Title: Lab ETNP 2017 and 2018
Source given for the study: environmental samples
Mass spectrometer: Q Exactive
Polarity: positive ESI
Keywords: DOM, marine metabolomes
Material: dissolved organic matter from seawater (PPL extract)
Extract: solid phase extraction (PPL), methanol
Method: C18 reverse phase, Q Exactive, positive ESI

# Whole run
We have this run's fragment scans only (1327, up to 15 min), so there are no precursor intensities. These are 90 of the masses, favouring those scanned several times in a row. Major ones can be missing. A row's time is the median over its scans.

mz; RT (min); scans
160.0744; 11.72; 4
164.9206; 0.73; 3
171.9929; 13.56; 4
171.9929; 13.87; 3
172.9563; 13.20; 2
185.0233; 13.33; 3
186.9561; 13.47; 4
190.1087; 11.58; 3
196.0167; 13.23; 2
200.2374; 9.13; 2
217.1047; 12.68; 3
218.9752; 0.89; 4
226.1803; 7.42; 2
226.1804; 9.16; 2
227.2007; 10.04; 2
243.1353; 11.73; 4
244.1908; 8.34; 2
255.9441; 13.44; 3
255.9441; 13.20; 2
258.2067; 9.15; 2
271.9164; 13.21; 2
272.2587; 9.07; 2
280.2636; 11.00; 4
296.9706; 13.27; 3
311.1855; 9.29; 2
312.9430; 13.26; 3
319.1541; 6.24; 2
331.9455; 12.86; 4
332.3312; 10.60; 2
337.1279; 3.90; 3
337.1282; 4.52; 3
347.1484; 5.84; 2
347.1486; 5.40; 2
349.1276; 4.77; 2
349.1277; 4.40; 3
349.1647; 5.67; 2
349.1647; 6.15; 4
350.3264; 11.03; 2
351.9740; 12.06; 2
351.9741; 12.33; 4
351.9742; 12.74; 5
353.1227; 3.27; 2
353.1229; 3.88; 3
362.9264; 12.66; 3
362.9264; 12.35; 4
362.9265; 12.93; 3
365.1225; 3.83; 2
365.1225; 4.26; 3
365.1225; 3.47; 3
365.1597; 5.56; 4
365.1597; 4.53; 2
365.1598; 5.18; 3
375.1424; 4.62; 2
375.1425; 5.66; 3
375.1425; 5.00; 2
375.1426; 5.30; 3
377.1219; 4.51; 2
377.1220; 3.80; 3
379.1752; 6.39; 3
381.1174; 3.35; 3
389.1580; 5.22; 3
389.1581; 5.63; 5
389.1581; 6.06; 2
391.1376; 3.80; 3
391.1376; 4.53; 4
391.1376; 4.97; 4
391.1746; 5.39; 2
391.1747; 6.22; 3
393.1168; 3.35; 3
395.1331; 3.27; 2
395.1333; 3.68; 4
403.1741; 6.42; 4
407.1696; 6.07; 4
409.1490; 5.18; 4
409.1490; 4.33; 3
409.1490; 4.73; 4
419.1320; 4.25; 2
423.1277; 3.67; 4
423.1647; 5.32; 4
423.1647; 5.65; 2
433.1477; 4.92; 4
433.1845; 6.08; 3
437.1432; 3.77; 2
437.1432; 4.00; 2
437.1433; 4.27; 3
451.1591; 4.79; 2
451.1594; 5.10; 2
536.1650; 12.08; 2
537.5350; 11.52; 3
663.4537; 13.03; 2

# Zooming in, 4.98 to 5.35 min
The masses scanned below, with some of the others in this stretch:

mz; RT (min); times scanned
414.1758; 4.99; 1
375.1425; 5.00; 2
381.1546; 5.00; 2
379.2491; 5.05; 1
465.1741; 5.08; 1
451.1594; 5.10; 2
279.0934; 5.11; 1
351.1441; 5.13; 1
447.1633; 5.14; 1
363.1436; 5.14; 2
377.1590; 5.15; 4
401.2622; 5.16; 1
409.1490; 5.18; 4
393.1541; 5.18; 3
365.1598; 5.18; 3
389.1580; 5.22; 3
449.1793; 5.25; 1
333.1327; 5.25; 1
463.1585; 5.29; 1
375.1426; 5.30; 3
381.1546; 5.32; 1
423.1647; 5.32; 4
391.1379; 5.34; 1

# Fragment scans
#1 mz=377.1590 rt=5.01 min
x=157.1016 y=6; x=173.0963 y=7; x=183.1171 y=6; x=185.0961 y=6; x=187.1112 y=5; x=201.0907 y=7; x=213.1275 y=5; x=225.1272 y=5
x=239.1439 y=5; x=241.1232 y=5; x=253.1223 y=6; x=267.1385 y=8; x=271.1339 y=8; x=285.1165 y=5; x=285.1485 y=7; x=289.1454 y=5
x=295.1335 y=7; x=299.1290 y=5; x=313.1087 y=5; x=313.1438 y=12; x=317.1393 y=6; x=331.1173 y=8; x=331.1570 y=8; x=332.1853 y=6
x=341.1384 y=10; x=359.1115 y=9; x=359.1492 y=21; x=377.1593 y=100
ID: The ion is C20H25O7+.
Peaks: 157.1016: C12H13+; 173.0963: C12H13O+; 183.1171: C14H15+; 185.0961: C13H13O+; 187.1112: C13H15O+; 201.0907: C13H13O2+; 213.1275: C15H17O+; 225.1272: C16H17O+; 239.1439: C17H19O+; 241.1232: C16H17O2+; 253.1223: C17H17O2+; 267.1385: C18H19O2+; 271.1339: C17H19O3+; 285.1485: C18H21O3+ (C2H4O4 lost); 295.1335: C19H19O3+; 299.1290: C18H19O4+ (C2H6O3 lost); 313.1438: C19H21O4+ (CH2O2 + H2O lost); 317.1393: C18H21O5+ (C2H4O2 lost); 331.1173: C18H19O6+ (C2H6O lost); 341.1384: C20H21O5+ (2 H2O lost); 359.1492: C20H23O6+ (H2O lost); 377.1593: C20H25O7+ precursor

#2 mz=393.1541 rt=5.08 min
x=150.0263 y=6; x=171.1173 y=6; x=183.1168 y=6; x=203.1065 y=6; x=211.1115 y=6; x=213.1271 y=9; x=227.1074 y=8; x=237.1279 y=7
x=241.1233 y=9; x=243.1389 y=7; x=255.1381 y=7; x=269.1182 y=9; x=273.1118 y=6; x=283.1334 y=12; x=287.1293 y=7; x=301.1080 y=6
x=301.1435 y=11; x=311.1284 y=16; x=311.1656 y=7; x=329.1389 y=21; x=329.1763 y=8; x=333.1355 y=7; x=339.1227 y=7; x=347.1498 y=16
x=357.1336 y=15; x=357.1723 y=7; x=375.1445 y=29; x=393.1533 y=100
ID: The ion is C20H25O8+.
Peaks: 171.1173: C13H15+; 183.1168: C14H15+; 203.1065: C13H15O2+; 211.1115: C15H15O+; 213.1271: C15H17O+; 227.1074: C15H15O2+; 237.1279: C17H17O+; 241.1233: C16H17O2+; 243.1389: C16H19O2+; 255.1381: C17H19O2+; 269.1182: C17H17O3+; 273.1118: C16H17O4+; 283.1334: C18H19O3+; 301.1080: C17H17O5+ (C3H8O3 lost); 301.1435: C18H21O4+ (C2H4O4 lost); 311.1284: C19H19O4+; 329.1389: C19H21O5+ (CH2O2 + H2O lost); 339.1227: C20H19O5+ (3 H2O lost); 347.1498: C19H23O6+ (CH2O2 lost); 357.1336: C20H21O6+ (2 H2O lost); 375.1445: C20H23O7+ (H2O lost); 393.1533: C20H25O8+ precursor

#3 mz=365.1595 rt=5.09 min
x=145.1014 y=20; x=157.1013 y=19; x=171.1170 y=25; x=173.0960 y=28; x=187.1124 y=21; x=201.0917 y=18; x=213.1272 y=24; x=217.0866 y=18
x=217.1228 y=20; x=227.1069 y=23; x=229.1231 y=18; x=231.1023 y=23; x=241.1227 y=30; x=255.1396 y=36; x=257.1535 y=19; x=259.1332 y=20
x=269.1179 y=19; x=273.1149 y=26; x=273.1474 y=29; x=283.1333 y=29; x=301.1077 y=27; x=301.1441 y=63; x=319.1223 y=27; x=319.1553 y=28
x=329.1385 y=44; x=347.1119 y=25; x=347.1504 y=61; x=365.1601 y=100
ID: Ion C19H25O7+, likely [M+H]+ of C19H24O7; structure open.
Peaks: 145.1014: C11H13+; 157.1013: C12H13+; 171.1170: C13H15+; 173.0960: C12H13O+; 187.1124: C13H15O+; 201.0917: C13H13O2+; 213.1272: C15H17O+; 217.0866: C13H13O3+; 217.1228: C14H17O2+; 227.1069: C15H15O2+; 229.1231: C15H17O2+; 231.1023: C14H15O3+; 241.1227: C16H17O2+; 257.1535: C17H21O2+; 259.1332: C16H19O3+; 269.1179: C17H17O3+; 283.1333: C18H19O3+; 301.1077: C17H17O5+; 301.1441: C18H21O4+ (CH2O2 + H2O lost); 319.1553: C18H23O5+ (CH2O2 lost); 329.1385: C19H21O5+ (2 H2O lost); 365.1601: C19H25O7+ precursor

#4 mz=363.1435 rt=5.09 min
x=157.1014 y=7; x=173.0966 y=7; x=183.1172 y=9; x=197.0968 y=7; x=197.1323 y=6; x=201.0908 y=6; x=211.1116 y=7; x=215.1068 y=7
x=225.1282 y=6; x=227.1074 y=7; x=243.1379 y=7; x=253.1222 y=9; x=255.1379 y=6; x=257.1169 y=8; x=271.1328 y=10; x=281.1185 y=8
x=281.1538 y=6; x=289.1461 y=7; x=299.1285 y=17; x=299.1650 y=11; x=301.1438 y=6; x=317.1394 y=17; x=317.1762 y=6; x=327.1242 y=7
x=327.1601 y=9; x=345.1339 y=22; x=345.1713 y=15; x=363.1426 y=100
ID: The ion is C19H23O7+.
Peaks: 157.1014: C12H13+; 173.0966: C12H13O+; 183.1172: C14H15+; 197.0968: C14H13O+; 197.1323: C15H17+; 201.0908: C13H13O2+; 211.1116: C15H15O+; 215.1068: C14H15O2+; 225.1282: C16H17O+; 227.1074: C15H15O2+; 243.1379: C16H19O2+; 253.1222: C17H17O2+; 255.1379: C17H19O2+; 257.1169: C16H17O3+; 271.1328: C17H19O3+ (C2H4O4 lost); 299.1285: C18H19O4+ (CH2O2 + H2O lost); 301.1438: C18H21O4+ (CH2O3 lost); 317.1394: C18H21O5+ (CH2O2 lost); 345.1339: C19H21O6+ (H2O lost); 363.1426: C19H23O7+ precursor

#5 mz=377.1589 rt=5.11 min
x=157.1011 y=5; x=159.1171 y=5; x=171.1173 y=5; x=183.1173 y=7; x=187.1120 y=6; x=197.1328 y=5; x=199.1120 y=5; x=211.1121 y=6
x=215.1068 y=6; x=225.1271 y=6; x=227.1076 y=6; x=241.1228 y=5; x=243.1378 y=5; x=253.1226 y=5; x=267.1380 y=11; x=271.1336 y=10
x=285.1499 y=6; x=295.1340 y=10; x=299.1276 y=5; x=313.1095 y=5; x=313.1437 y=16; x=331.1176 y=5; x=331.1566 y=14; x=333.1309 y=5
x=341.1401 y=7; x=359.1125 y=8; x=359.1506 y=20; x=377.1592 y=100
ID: Ion C20H25O7+, likely [M+H]+ of C20H24O7; structure open.
Peaks: 157.1011: C12H13+; 159.1171: C12H15+; 171.1173: C13H15+; 183.1173: C14H15+; 187.1120: C13H15O+; 197.1328: C15H17+; 199.1120: C14H15O+; 211.1121: C15H15O+; 215.1068: C14H15O2+; 225.1271: C16H17O+; 227.1076: C15H15O2+; 241.1228: C16H17O2+; 243.1378: C16H19O2+; 253.1226: C17H17O2+; 267.1380: C18H19O2+; 271.1336: C17H19O3+; 295.1340: C19H19O3+; 299.1276: C18H19O4+ (C2H6O3 lost); 313.1437: C19H21O4+ (CH2O2 + H2O lost); 331.1176: C18H19O6+ (C2H6O lost); 377.1592: C20H25O7+ precursor
Ranked candidates for C20H24O7 [M+H]+: Ailanthone, C=C1C(O)C2(O)OCC34C(CC5C(C)=CC(=O)C(O)C5(C)C23)OC(=O)CC14 (0.07); CC1C(=O)OC2CC34C5CC(C(C)(C)C)C36CC(=O)OC6OC4(C(=O)O5)C21 (0.05); Shinjudilactone, CC1=CC(=O)C(O)C2(C)C1CC1OC(=O)CC3C(C)C4(O)C(=O)OCC13C42 (0.05); none of these (0.83)

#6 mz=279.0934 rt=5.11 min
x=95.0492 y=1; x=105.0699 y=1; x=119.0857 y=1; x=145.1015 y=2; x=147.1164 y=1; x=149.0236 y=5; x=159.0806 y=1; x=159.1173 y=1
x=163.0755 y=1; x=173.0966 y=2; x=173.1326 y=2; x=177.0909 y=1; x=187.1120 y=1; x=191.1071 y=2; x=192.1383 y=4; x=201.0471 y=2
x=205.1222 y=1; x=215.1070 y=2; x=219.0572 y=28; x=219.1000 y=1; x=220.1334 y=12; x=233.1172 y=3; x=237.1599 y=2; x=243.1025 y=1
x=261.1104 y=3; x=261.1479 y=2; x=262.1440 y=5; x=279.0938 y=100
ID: Tentative composition C18H16OP+. This scan alone may not settle the call.

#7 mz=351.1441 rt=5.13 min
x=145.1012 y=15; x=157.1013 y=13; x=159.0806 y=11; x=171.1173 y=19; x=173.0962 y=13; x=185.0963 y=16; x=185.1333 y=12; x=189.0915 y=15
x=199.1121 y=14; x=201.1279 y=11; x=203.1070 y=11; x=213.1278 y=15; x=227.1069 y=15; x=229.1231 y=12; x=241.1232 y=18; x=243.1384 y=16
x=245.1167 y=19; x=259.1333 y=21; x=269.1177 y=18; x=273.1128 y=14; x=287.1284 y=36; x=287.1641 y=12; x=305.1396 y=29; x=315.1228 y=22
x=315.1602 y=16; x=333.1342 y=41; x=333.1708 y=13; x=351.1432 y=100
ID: Ion C18H23O7+, likely [M+H]+ of C18H22O7; structure open.
Peaks: 145.1012: C11H13+; 157.1013: C12H13+; 159.0806: C11H11O+; 171.1173: C13H15+; 173.0962: C12H13O+; 185.0963: C13H13O+; 185.1333: C14H17+; 189.0915: C12H13O2+; 199.1121: C14H15O+; 201.1279: C14H17O+; 203.1070: C13H15O2+; 213.1278: C15H17O+; 227.1069: C15H15O2+; 229.1231: C15H17O2+; 241.1232: C16H17O2+; 243.1384: C16H19O2+; 245.1167: C15H17O3+; 259.1333: C16H19O3+ (C2H4O4 lost); 269.1177: C17H17O3+; 273.1128: C16H17O4+ (C2H6O3 lost); 287.1284: C17H19O4+ (CH2O2 + H2O lost); 305.1396: C17H21O5+ (CH2O2 lost); 315.1228: C18H19O5+ (2 H2O lost); 333.1342: C18H21O6+ (H2O lost); 351.1432: C18H23O7+ precursor

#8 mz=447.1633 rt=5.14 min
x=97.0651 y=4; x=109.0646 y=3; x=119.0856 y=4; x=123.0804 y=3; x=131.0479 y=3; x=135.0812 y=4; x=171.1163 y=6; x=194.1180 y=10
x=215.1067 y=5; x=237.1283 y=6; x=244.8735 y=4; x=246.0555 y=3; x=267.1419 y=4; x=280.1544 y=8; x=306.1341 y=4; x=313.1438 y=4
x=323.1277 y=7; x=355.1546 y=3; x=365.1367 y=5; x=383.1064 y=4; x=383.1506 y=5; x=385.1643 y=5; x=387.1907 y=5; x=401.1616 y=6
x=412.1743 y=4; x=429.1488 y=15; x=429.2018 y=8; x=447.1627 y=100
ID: Small ions: 123.0804 C8H11O+, 119.0856 C9H11+, 109.0646 C7H9O+, 97.0651 C6H9O+.

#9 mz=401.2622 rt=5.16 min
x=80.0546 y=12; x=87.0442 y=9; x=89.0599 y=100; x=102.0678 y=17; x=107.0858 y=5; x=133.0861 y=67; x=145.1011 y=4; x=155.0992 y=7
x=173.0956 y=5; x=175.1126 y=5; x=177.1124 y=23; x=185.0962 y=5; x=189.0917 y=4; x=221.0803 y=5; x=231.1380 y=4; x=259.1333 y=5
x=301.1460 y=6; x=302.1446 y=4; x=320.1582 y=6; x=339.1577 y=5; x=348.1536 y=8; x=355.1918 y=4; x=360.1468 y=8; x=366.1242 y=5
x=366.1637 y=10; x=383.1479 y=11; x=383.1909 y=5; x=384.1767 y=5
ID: Small ions: 133.0861 C6H13O3+, 89.0599 C4H9O2+, 87.0442 C4H7O2+. Often a marker: 133.0861 (polyethylene glycol unit), 89.0599 (polyethylene glycol unit); isomers are possible.

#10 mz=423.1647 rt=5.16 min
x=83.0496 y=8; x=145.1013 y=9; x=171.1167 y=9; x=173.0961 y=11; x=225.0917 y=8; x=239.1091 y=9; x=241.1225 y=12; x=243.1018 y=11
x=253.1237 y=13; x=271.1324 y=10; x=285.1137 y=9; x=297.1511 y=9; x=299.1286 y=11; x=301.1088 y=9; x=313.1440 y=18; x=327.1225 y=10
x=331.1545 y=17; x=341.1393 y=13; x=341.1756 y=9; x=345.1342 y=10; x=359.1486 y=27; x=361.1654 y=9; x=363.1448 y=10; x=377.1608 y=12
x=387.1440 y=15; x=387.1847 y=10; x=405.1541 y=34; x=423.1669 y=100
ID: Ion C21H27O9+, likely [M+H]+ of C21H26O9; structure open.
Peaks: 83.0496: C5H7O+; 145.1013: C11H13+; 171.1167: C13H15+; 173.0961: C12H13O+; 225.0917: C15H13O2+; 241.1225: C16H17O2+; 243.1018: C15H15O3+; 271.1324: C17H19O3+; 299.1286: C18H19O4+; 313.1440: C19H21O4+; 327.1225: C19H19O5+; 331.1545: C19H23O5+ (C2H4O4 lost); 341.1393: C20H21O5+; 345.1342: C19H21O6+ (C2H6O3 lost); 359.1486: C20H23O6+ (CH2O2 + H2O lost); 361.1654: C20H25O6+ (CH2O3 lost); 363.1448: C19H23O7+ (C2H4O2 lost); 377.1608: C20H25O7+ (CH2O2 lost); 387.1440: C21H23O7+ (2 H2O lost); 405.1541: C21H25O8+ (H2O lost); 423.1669: C21H27O9+ precursor
Ranked candidates for C21H26O9 [M+H]+: COC1C(=O)OC2OC34C(=O)OC5CC(C(C)(C)C)C21C53CC1OC(=O)C(C)C14O (0.08); CC1=CC(=O)C(O)C2(C)C1CC1OC(=O)C(OC=O)C3C(C)C(O)C4(O)OCC13C42 (0.07); CC1C(=O)OC2C(O)C34C5CC(C(C)(C)C)C36C(OC(=O)C6C)OC4(C(=O)O5)C12O (0.06); CC1C(=O)CC2C(O)C34C5CC(C(C)(C)C)C36C(OC(=O)C6O)OC4(C(=O)O5)C12O (0.03); none of these (0.76)

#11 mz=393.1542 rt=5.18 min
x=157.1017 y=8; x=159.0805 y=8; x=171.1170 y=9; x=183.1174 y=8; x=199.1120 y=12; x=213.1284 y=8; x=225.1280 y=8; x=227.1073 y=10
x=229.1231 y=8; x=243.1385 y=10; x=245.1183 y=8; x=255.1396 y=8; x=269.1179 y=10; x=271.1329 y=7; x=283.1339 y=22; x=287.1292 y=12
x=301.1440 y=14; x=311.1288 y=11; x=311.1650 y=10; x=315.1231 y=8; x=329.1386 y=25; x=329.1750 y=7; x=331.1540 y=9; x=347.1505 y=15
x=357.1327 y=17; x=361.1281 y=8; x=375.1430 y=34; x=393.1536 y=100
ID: Ion C20H25O8+, likely [M+H]+ of C20H24O8; structure open.
Peaks: 157.1017: C12H13+; 159.0805: C11H11O+; 171.1170: C13H15+; 183.1174: C14H15+; 199.1120: C14H15O+; 213.1284: C15H17O+; 225.1280: C16H17O+; 227.1073: C15H15O2+; 229.1231: C15H17O2+; 243.1385: C16H19O2+; 245.1183: C15H17O3+; 269.1179: C17H17O3+; 271.1329: C17H19O3+; 283.1339: C18H19O3+; 301.1440: C18H21O4+ (C2H4O4 lost); 311.1288: C19H19O4+; 315.1231: C18H19O5+ (C2H6O3 lost); 329.1386: C19H21O5+ (CH2O2 + H2O lost); 331.1540: C19H23O5+ (CH2O3 lost); 357.1327: C20H21O6+ (2 H2O lost); 361.1281: C19H21O7+ (CH4O lost); 375.1430: C20H23O7+ (H2O lost); 393.1536: C20H25O8+ precursor

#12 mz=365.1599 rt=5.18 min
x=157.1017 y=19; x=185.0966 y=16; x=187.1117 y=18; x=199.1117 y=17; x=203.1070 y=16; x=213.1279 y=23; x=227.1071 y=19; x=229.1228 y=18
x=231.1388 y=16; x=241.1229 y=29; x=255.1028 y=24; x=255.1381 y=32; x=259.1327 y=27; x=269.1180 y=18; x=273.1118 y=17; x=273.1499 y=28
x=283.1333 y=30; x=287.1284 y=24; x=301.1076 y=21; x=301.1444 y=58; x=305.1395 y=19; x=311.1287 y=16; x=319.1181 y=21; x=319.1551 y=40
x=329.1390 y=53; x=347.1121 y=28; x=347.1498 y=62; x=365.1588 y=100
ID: Ion C19H25O7+, likely [M+H]+ of C19H24O7; structure open.
Peaks: 157.1017: C12H13+; 185.0966: C13H13O+; 187.1117: C13H15O+; 199.1117: C14H15O+; 203.1070: C13H15O2+; 213.1279: C15H17O+; 227.1071: C15H15O2+; 229.1228: C15H17O2+; 231.1388: C15H19O2+; 241.1229: C16H17O2+; 255.1028: C16H15O3+; 255.1381: C17H19O2+; 259.1327: C16H19O3+; 269.1180: C17H17O3+; 273.1118: C16H17O4+ (C3H8O3 lost); 283.1333: C18H19O3+; 287.1284: C17H19O4+ (C2H6O3 lost); 301.1076: C17H17O5+; 301.1444: C18H21O4+ (CH2O2 + H2O lost); 305.1395: C17H21O5+ (C2H4O2 lost); 311.1287: C19H19O4+ (3 H2O lost); 319.1181: C17H19O6+ (C2H6O lost); 319.1551: C18H23O5+ (CH2O2 lost); 329.1390: C19H21O5+ (2 H2O lost); 347.1498: C19H23O6+ (H2O lost); 365.1588: C19H25O7+ precursor

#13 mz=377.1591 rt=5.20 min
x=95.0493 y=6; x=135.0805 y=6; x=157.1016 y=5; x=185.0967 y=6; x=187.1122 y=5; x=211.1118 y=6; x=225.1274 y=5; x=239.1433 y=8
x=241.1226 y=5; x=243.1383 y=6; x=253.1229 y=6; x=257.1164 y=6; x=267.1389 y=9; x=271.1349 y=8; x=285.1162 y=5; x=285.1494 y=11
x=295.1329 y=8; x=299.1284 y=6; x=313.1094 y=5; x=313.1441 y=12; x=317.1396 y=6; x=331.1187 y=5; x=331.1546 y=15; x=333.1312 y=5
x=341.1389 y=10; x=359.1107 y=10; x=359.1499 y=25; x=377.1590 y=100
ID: The ion is C20H25O7+.
Peaks: 95.0493: C6H7O+; 135.0805: C9H11O+; 157.1016: C12H13+; 185.0967: C13H13O+; 187.1122: C13H15O+; 211.1118: C15H15O+; 225.1274: C16H17O+; 239.1433: C17H19O+; 241.1226: C16H17O2+; 243.1383: C16H19O2+; 253.1229: C17H17O2+; 267.1389: C18H19O2+; 285.1494: C18H21O3+ (C2H4O4 lost); 295.1329: C19H19O3+; 299.1284: C18H19O4+ (C2H6O3 lost); 313.1441: C19H21O4+ (CH2O2 + H2O lost); 317.1396: C18H21O5+ (C2H4O2 lost); 331.1187: C18H19O6+ (C2H6O lost); 331.1546: C19H23O5+ (CH2O2 lost); 341.1389: C20H21O5+ (2 H2O lost); 359.1499: C20H23O6+ (H2O lost); 377.1590: C20H25O7+ precursor

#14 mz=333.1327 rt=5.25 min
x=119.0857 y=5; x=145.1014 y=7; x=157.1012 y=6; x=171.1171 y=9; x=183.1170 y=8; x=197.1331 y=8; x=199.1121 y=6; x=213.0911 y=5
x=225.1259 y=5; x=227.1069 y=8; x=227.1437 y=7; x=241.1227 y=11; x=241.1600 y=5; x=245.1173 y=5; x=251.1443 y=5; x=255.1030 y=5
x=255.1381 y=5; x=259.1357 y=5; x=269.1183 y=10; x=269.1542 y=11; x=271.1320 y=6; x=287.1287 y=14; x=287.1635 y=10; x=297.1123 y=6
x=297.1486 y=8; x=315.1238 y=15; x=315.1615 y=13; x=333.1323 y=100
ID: The ion is C18H21O6+. May be an in-source fragment.
Peaks: 119.0857: C9H11+; 145.1014: C11H13+; 157.1012: C12H13+; 171.1171: C13H15+; 183.1170: C14H15+; 197.1331: C15H17+; 199.1121: C14H15O+; 213.0911: C14H13O2+; 227.1069: C15H15O2+; 227.1437: C16H19O+; 241.1227: C16H17O2+ (C2H4O4 lost); 245.1173: C15H17O3+ (C3H4O3 lost); 255.1381: C17H19O2+ (CH2O4 lost); 269.1183: C17H17O3+ (CH2O2 + H2O lost); 287.1287: C17H19O4+ (CH2O2 lost); 297.1123: C18H17O4+ (2 H2O lost); 315.1238: C18H19O5+ (H2O lost); 333.1323: C18H21O6+ precursor

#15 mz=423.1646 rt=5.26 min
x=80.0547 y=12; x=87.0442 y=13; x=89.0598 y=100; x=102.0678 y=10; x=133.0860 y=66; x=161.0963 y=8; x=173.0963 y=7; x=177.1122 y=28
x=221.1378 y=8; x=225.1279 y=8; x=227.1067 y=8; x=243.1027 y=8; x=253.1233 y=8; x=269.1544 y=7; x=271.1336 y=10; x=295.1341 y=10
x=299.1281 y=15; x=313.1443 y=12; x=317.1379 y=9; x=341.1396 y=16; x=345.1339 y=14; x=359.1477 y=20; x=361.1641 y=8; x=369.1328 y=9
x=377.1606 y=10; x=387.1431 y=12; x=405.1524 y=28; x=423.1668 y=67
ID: Ion C21H27O9+, likely [M+H]+ of C21H26O9; structure open.
Peaks: 87.0442: C4H7O2+; 89.0598: C4H9O2+; 133.0860: C6H13O3+; 161.0963: C11H13O+; 173.0963: C12H13O+; 177.1122: C8H17O4+; 221.1378: C10H21O5+; 225.1279: C16H17O+; 227.1067: C15H15O2+; 243.1027: C15H15O3+; 253.1233: C17H17O2+; 269.1544: C18H21O2+; 271.1336: C17H19O3+; 295.1341: C19H19O3+; 299.1281: C18H19O4+; 313.1443: C19H21O4+; 317.1379: C18H21O5+; 341.1396: C20H21O5+; 345.1339: C19H21O6+ (C2H6O3 lost); 361.1641: C20H25O6+ (CH2O3 lost); 369.1328: C21H21O6+ (3 H2O lost); 377.1606: C20H25O7+ (CH2O2 lost); 387.1431: C21H23O7+ (2 H2O lost); 423.1668: C21H27O9+ precursor

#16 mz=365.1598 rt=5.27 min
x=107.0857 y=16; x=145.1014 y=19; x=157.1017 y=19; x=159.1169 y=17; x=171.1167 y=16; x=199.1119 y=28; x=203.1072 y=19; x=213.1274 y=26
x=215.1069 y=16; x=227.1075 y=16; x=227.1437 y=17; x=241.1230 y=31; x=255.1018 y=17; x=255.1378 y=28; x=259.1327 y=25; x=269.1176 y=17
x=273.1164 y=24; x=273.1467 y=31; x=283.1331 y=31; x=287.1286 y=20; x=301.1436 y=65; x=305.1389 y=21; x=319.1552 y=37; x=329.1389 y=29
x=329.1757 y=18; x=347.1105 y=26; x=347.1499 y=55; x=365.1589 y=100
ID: Ion C19H25O7+, likely [M+H]+ of C19H24O7; structure open.
Peaks: 107.0857: C8H11+; 145.1014: C11H13+; 157.1017: C12H13+; 159.1169: C12H15+; 171.1167: C13H15+; 199.1119: C14H15O+; 203.1072: C13H15O2+; 213.1274: C15H17O+; 215.1069: C14H15O2+; 227.1075: C15H15O2+; 227.1437: C16H19O+; 241.1230: C16H17O2+; 255.1018: C16H15O3+; 255.1378: C17H19O2+; 259.1327: C16H19O3+; 269.1176: C17H17O3+; 283.1331: C18H19O3+; 287.1286: C17H19O4+ (C2H6O3 lost); 301.1436: C18H21O4+ (CH2O2 + H2O lost); 305.1389: C17H21O5+ (C2H4O2 lost); 319.1552: C18H23O5+ (CH2O2 lost); 329.1389: C19H21O5+ (2 H2O lost); 347.1499: C19H23O6+ (H2O lost); 365.1589: C19H25O7+ precursor

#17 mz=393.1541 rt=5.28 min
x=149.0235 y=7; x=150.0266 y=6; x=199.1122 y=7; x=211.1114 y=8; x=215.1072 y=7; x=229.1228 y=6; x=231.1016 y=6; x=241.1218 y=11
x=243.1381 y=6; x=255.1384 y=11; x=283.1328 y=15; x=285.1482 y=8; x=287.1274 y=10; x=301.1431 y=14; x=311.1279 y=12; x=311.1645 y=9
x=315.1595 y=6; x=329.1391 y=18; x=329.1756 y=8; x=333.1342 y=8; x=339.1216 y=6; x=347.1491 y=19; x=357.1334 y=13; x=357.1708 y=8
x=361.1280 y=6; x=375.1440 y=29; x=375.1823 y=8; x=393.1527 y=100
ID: The ion is C20H25O8+.
Peaks: 149.0235: C8H5O3+; 199.1122: C14H15O+; 211.1114: C15H15O+; 215.1072: C14H15O2+; 229.1228: C15H17O2+; 231.1016: C14H15O3+; 241.1218: C16H17O2+; 243.1381: C16H19O2+; 255.1384: C17H19O2+; 283.1328: C18H19O3+; 285.1482: C18H21O3+; 287.1274: C17H19O4+; 301.1431: C18H21O4+ (C2H4O4 lost); 311.1279: C19H19O4+; 315.1595: C19H23O4+ (CH2O4 lost); 329.1391: C19H21O5+ (CH2O2 + H2O lost); 333.1342: C18H21O6+ (C2H4O2 lost); 347.1491: C19H23O6+ (CH2O2 lost); 357.1334: C20H21O6+ (2 H2O lost); 361.1280: C19H21O7+ (CH4O lost); 375.1440: C20H23O7+ (H2O lost); 393.1527: C20H25O8+ precursor

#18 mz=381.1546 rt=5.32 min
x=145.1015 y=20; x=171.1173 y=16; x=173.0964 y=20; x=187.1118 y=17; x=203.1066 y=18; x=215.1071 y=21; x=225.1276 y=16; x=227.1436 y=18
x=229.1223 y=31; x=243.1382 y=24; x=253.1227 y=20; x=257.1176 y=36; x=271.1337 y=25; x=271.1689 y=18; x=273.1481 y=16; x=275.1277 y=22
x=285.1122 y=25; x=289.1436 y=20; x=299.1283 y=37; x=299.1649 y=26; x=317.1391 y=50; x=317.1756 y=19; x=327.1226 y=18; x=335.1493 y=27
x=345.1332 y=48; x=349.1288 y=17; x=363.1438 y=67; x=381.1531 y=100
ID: Ion C19H25O8+, likely [M+H]+ of C19H24O8; structure open.
Peaks: 145.1015: C11H13+; 171.1173: C13H15+; 173.0964: C12H13O+; 187.1118: C13H15O+; 203.1066: C13H15O2+; 215.1071: C14H15O2+; 225.1276: C16H17O+; 227.1436: C16H19O+; 229.1223: C15H17O2+; 243.1382: C16H19O2+; 253.1227: C17H17O2+; 257.1176: C16H17O3+; 271.1337: C17H19O3+; 273.1481: C17H21O3+; 275.1277: C16H19O4+; 285.1122: C17H17O4+; 289.1436: C17H21O4+ (C2H4O4 lost); 299.1283: C18H19O4+; 317.1391: C18H21O5+ (CH2O2 + H2O lost); 327.1226: C19H19O5+ (3 H2O lost); 335.1493: C18H23O6+ (CH2O2 lost); 345.1332: C19H21O6+ (2 H2O lost); 349.1288: C18H21O7+ (CH4O lost); 363.1438: C19H23O7+ (H2O lost); 381.1531: C19H25O8+ precursor

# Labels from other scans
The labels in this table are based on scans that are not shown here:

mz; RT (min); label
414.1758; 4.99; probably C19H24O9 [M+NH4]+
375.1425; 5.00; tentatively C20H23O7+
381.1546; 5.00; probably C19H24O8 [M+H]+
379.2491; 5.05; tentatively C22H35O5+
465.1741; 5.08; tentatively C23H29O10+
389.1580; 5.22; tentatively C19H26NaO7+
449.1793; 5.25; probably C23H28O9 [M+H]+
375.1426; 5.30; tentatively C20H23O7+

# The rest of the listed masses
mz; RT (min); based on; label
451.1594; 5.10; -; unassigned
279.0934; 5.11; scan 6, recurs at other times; tentatively C18H16OP+ (perhaps background, or a peak's tail)
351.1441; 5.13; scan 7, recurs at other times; probably C18H22O7 [M+H]+ (perhaps background, or a peak's tail)
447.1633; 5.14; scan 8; unassigned
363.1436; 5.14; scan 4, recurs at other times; C19H23O7+ (perhaps background, or a peak's tail)
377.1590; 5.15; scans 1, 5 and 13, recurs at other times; probably C20H24O7 [M+H]+ (perhaps background, or a peak's tail)
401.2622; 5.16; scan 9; unassigned
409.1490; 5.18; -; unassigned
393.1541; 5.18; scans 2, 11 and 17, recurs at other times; probably C20H24O8 [M+H]+ (perhaps background, or a peak's tail)
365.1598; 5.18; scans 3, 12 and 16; probably C19H24O7 [M+H]+
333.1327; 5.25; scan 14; probably C18H21O6+
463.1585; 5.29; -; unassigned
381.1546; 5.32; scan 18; probably C19H24O8 [M+H]+
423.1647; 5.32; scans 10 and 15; probably C21H26O9 [M+H]+
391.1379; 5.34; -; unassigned